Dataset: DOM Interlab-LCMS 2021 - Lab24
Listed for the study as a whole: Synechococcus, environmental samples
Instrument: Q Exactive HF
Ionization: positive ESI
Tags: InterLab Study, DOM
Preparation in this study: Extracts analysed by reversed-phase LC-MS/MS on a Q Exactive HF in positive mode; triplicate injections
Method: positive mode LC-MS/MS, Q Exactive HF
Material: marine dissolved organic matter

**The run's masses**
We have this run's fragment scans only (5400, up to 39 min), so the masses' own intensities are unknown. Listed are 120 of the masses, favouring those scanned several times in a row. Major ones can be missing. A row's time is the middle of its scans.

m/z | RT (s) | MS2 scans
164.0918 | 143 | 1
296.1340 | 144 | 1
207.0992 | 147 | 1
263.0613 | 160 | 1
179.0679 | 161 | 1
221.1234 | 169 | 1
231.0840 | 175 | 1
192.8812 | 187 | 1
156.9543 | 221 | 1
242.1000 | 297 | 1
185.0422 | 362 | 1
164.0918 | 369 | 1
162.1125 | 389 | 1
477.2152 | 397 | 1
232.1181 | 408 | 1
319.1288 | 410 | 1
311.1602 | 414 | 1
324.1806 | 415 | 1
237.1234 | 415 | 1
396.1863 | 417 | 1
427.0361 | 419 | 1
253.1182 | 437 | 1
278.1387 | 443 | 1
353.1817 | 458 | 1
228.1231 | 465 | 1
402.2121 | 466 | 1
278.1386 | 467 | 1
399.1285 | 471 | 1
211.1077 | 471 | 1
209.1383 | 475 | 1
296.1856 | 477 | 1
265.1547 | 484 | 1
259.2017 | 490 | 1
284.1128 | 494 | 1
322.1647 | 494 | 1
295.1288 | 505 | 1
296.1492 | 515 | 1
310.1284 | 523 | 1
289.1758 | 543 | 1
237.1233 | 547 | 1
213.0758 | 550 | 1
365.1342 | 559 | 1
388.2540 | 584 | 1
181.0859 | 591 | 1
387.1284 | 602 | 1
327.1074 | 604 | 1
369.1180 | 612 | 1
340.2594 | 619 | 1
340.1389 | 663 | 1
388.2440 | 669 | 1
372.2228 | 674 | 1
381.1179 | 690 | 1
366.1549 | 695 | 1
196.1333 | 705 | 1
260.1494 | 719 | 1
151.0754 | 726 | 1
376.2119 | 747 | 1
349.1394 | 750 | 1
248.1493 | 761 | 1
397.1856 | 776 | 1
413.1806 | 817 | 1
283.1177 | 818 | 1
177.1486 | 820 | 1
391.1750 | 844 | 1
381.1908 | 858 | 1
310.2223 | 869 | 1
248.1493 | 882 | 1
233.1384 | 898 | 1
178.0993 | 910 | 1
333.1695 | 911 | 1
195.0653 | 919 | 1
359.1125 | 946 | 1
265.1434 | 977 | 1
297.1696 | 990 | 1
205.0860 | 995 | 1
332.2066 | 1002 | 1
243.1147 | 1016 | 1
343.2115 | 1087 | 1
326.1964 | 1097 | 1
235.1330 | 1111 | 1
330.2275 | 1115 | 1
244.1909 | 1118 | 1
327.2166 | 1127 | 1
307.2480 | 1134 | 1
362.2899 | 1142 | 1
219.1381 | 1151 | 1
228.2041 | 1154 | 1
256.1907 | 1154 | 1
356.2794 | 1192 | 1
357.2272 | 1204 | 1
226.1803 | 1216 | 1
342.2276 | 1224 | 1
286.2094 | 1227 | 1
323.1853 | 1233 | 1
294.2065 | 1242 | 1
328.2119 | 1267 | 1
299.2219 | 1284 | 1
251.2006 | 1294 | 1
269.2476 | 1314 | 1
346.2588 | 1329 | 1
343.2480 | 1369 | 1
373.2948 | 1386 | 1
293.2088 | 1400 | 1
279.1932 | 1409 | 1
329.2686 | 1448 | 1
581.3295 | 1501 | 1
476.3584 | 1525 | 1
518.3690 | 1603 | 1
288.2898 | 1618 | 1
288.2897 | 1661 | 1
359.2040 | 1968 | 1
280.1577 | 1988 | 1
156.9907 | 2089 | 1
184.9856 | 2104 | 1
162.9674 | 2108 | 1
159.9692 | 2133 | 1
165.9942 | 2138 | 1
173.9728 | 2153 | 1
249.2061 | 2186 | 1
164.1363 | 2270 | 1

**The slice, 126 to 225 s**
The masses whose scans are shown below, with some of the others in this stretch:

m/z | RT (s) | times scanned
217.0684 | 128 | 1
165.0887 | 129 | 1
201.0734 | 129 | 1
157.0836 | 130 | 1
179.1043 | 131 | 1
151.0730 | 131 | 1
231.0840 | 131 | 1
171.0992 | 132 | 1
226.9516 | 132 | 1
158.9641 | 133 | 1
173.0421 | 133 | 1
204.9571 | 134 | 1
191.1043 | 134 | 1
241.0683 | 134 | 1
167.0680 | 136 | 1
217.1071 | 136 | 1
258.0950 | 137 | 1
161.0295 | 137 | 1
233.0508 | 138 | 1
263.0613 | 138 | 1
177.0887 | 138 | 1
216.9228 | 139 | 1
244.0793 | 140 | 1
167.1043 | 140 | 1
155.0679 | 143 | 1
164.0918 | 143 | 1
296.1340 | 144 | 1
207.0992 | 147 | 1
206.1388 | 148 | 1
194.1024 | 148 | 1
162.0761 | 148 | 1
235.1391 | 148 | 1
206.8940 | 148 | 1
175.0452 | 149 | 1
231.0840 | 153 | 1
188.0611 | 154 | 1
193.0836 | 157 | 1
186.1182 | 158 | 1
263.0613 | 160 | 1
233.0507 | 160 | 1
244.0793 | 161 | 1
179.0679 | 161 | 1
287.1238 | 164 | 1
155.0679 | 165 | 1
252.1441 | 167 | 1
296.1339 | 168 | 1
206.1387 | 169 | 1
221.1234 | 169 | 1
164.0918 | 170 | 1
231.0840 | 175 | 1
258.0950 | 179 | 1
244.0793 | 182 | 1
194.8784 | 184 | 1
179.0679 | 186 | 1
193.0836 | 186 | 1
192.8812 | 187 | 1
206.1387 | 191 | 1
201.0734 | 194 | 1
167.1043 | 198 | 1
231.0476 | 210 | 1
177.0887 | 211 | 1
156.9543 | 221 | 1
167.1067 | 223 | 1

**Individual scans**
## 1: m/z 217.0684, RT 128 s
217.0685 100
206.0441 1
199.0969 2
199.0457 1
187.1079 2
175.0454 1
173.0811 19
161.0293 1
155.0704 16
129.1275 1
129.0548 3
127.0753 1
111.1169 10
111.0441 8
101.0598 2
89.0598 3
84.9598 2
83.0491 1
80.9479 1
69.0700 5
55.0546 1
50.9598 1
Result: Best ion formula, uncertain: C7H14NaO6+. This spectrum alone may not be enough to confirm it.

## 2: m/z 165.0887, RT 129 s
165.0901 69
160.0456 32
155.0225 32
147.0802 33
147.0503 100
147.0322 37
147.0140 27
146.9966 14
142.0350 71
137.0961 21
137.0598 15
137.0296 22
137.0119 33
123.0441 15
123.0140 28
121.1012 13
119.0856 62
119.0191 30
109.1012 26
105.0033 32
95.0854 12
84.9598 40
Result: By mass alone: 109.1012 C8H13+, 95.0854 C7H11+.

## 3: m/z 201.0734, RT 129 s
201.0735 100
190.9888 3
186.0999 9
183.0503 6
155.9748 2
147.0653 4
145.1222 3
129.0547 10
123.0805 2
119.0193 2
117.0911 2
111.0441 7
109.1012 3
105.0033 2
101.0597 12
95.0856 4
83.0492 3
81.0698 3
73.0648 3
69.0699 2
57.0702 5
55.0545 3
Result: Fragments: 129.0547 C6H9O3+, 111.0441 C6H7O2+, 101.0597 C5H9O2+. Best ion formula, uncertain: C7H14NaO5+. Estimated probability 0.88.

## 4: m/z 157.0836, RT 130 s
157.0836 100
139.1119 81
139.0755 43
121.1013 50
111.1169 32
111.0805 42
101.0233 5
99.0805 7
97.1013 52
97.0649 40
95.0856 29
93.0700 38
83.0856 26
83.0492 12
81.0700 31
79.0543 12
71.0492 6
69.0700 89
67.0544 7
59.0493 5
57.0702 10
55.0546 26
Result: Likely formula C6H14O3 ([M+Na]+, ion C6H14NaO3+).

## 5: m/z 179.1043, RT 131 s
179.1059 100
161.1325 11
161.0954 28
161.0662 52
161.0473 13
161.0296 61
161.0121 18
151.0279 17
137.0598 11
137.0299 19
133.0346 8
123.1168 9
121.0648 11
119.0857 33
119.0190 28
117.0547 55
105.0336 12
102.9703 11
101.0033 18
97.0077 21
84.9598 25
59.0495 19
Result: Composition C9H16NaO2+; not identified further. This ion alone may not settle the call.

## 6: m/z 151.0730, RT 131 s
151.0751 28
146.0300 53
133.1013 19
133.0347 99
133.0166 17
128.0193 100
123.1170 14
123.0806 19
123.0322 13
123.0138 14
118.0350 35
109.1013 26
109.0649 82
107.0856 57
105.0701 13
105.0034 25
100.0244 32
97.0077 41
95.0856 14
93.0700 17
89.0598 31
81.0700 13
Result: By mass alone: 109.0649 C7H9O+, 95.0856 C7H11+, 89.0598 C4H9O2+, 81.0700 C6H9+.

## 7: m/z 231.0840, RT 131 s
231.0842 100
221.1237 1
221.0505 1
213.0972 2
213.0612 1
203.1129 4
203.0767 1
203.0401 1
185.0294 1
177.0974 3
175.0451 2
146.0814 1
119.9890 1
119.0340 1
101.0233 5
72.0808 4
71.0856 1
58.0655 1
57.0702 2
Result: By mass alone: 119.0340 C4H7O4+, 72.0808 C4H10N+, 71.0856 C5H11+, 58.0655 C3H8N+, 57.0702 C4H9+.

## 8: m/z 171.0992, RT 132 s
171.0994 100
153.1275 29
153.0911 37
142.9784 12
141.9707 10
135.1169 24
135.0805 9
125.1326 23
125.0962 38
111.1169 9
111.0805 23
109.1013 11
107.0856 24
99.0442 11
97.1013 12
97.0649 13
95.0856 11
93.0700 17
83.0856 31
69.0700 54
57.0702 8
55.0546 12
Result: By mass alone: 99.0442 C5H7O2+, 97.0649 C6H9O+, 57.0702 C4H9+.

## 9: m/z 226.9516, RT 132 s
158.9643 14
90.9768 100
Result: Reads as salt cluster ion. Estimated probability 0.97.

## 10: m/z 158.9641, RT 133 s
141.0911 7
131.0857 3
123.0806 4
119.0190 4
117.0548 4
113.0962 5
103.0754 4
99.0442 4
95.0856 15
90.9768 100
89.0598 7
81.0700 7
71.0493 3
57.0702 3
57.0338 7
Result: Unknown.

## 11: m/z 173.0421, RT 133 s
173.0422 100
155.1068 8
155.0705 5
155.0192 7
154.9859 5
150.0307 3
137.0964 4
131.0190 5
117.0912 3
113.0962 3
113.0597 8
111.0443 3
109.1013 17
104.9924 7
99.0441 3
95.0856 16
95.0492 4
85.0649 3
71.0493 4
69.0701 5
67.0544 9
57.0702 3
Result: By mass alone: 71.0493 C4H7O+.

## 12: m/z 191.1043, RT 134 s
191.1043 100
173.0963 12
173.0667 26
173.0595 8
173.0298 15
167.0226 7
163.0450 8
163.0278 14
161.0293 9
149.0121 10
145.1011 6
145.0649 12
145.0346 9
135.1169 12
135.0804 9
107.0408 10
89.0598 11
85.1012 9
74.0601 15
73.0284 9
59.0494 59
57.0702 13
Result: Best ion formula, uncertain: C10H16NaO2+.

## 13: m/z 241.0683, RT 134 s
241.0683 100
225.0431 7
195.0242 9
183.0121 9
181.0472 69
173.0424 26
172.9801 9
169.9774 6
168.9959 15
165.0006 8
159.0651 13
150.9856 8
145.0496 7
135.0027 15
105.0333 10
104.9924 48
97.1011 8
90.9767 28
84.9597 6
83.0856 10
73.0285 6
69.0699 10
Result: Mass differences fit C2H4O2 to 181.0472. Best ion formula, uncertain: C9H14NaO6+.

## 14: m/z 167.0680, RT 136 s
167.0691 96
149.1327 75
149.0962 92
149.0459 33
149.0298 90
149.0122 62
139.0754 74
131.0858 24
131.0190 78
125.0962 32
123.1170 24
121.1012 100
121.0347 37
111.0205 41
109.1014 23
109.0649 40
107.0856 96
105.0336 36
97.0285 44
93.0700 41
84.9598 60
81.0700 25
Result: By mass alone: 97.0285 C5H5O2+, 81.0700 C6H9+.

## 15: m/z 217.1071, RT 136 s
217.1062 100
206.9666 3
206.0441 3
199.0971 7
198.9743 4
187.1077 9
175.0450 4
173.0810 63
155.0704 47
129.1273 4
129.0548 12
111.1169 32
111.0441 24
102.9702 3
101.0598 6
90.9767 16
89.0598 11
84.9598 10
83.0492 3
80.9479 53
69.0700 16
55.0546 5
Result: Mass differences fit H2O to 199.0971. Fragments: 173.0810 C8H13O4+, 155.0704 C8H11O3+. Likely formula C10H16O5 ([M+H]+, ion C10H17O5+). Estimated probability 0.80.
Chance of each structure: Lactone G (AA-DEG), O=C1CCCCC(=O)OCCOCCO1 as [M+H]+ 47% | bis(2-hydroxyethyl) hexanedioate, O=C(CCCCC(=O)OCCO)OCCO as [M+H-H2O]+ 8% | not listed 45%

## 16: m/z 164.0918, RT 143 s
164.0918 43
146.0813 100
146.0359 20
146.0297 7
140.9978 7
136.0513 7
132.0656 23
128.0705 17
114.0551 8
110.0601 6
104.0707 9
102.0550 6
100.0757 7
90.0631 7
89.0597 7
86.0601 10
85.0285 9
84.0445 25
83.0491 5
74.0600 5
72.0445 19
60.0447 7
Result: Likely formula C6H13NO4 ([M+H]+, ion C6H14NO4+). Estimated probability 0.94.

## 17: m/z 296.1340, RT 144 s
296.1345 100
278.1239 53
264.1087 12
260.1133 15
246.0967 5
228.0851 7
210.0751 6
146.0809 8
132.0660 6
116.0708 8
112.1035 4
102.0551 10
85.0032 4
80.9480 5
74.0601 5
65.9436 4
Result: Likely formula C11H21NO8 ([M+H]+, ion C11H22NO8+). Estimated probability 0.95.

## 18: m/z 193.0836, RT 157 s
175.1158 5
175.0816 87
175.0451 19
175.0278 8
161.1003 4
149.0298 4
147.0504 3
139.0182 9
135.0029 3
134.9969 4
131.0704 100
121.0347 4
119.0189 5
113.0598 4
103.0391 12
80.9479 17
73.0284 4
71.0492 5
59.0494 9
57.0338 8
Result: By mass alone: 131.0704 C6H11O3+, 103.0391 C4H7O3+, 59.0494 C3H7O+, 57.0338 C3H5O+.

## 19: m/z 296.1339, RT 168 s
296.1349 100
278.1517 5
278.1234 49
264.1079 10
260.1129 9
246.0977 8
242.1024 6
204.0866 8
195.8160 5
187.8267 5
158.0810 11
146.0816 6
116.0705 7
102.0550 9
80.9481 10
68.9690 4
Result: Fragment formulas: 278.1234 C11H20NO7+, 158.0810 C7H12NO3+. Likely formula C11H21NO8 ([M+H]+, ion C11H22NO8+). Estimated probability 0.94.

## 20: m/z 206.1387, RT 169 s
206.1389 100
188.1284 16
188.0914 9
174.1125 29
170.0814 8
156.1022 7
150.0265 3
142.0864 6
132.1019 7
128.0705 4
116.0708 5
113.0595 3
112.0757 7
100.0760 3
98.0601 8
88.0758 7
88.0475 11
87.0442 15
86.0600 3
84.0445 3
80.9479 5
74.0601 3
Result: Composition C9H20NO4+; not identified further. Estimated probability 1.00.

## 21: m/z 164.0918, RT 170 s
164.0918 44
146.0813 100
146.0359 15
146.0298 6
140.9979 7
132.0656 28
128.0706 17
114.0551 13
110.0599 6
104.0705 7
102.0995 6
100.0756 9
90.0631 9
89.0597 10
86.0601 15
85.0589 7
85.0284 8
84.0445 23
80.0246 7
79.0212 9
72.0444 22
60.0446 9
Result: Likely formula C6H13NO4 ([M+H]+, ion C6H14NO4+). Estimated probability 0.94.

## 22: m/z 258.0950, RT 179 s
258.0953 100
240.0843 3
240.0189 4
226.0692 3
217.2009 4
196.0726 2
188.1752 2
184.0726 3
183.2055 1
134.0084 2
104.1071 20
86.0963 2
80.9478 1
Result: Composition C9H17NNaO6+; not identified further. This ion alone may not settle the call. Estimated probability 0.94.

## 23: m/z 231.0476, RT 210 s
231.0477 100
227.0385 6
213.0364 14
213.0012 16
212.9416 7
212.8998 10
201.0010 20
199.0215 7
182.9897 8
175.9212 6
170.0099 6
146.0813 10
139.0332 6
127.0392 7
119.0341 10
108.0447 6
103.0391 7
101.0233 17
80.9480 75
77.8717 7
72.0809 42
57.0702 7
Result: Mass differences fit H2O to 213.0364. By mass alone: 119.0341 C4H7O4+, 108.0447 C6H6NO+, 103.0391 C4H7O3+, 101.0233 C4H5O3+.

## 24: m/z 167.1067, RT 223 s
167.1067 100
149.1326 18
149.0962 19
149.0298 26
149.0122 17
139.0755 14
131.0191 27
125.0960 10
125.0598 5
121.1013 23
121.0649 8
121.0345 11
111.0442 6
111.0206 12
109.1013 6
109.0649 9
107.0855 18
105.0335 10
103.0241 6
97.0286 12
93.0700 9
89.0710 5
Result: Mass differences fit H2O to 149.0962, C2H4 to 139.0755, CH2O2 to 121.1013, C2H4O2 to 107.0855. Likely formula C10H14O2 ([M+H]+, ion C10H15O2+). Estimated probability 0.78.

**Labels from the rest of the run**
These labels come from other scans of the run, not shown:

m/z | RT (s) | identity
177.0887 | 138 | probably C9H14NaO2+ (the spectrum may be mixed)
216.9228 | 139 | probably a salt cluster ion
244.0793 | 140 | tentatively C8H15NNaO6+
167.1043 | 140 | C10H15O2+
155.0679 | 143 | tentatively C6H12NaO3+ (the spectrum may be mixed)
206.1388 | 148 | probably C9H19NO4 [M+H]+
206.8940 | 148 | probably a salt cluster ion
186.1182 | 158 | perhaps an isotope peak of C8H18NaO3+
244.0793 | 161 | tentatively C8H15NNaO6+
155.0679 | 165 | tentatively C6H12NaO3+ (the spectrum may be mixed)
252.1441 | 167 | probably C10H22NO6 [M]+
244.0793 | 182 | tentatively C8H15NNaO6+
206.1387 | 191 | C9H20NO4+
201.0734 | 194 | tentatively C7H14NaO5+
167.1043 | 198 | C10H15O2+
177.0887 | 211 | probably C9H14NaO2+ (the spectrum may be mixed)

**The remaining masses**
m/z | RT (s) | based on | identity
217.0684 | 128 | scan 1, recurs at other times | tentatively C7H14NaO6+ (perhaps background, or a peak's tail)
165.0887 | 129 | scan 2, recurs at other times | unassigned (perhaps background, or a peak's tail)
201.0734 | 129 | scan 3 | tentatively C7H14NaO5+
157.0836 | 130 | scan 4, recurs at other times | probably C6H14O3 [M+Na]+ (perhaps background, or a peak's tail)
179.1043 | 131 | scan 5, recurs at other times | probably C9H16NaO2+ (perhaps background, or a peak's tail)
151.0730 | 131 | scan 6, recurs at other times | unassigned (perhaps background, or a peak's tail)
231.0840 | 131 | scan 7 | unassigned
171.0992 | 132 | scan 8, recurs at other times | unassigned (perhaps background, or a peak's tail)
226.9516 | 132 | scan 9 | probably a salt cluster ion
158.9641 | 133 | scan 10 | unassigned
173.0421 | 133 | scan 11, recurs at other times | unassigned (perhaps background, or a peak's tail)
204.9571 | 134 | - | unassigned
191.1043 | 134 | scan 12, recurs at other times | tentatively C10H16NaO2+ (perhaps background, or a peak's tail)
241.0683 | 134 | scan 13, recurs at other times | tentatively C9H14NaO6+ (perhaps background, or a peak's tail)
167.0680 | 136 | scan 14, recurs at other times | unassigned (perhaps background, or a peak's tail)
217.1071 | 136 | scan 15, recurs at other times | probably C10H16O5 [M+H]+ (perhaps background, or a peak's tail)
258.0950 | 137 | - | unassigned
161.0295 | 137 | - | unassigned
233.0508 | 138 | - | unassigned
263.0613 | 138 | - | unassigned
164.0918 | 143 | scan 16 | probably C6H13NO4 [M+H]+
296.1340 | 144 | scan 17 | probably C11H21NO8 [M+H]+
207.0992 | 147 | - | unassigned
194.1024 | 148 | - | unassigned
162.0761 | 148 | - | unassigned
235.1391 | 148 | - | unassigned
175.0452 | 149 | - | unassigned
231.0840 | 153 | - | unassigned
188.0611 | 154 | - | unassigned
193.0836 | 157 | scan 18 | unassigned
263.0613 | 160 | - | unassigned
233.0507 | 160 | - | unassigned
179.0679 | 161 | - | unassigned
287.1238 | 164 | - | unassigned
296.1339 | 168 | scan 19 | probably C11H21NO8 [M+H]+
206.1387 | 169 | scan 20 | C9H20NO4+
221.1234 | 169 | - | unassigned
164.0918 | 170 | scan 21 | probably C6H13NO4 [M+H]+
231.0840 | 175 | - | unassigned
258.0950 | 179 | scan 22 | probably C9H17NNaO6+
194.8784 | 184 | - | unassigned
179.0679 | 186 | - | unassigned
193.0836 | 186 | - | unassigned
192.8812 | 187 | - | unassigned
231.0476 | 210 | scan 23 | unassigned
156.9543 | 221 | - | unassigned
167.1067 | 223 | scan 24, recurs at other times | probably C10H14O2 [M+H]+ (perhaps background, or a peak's tail)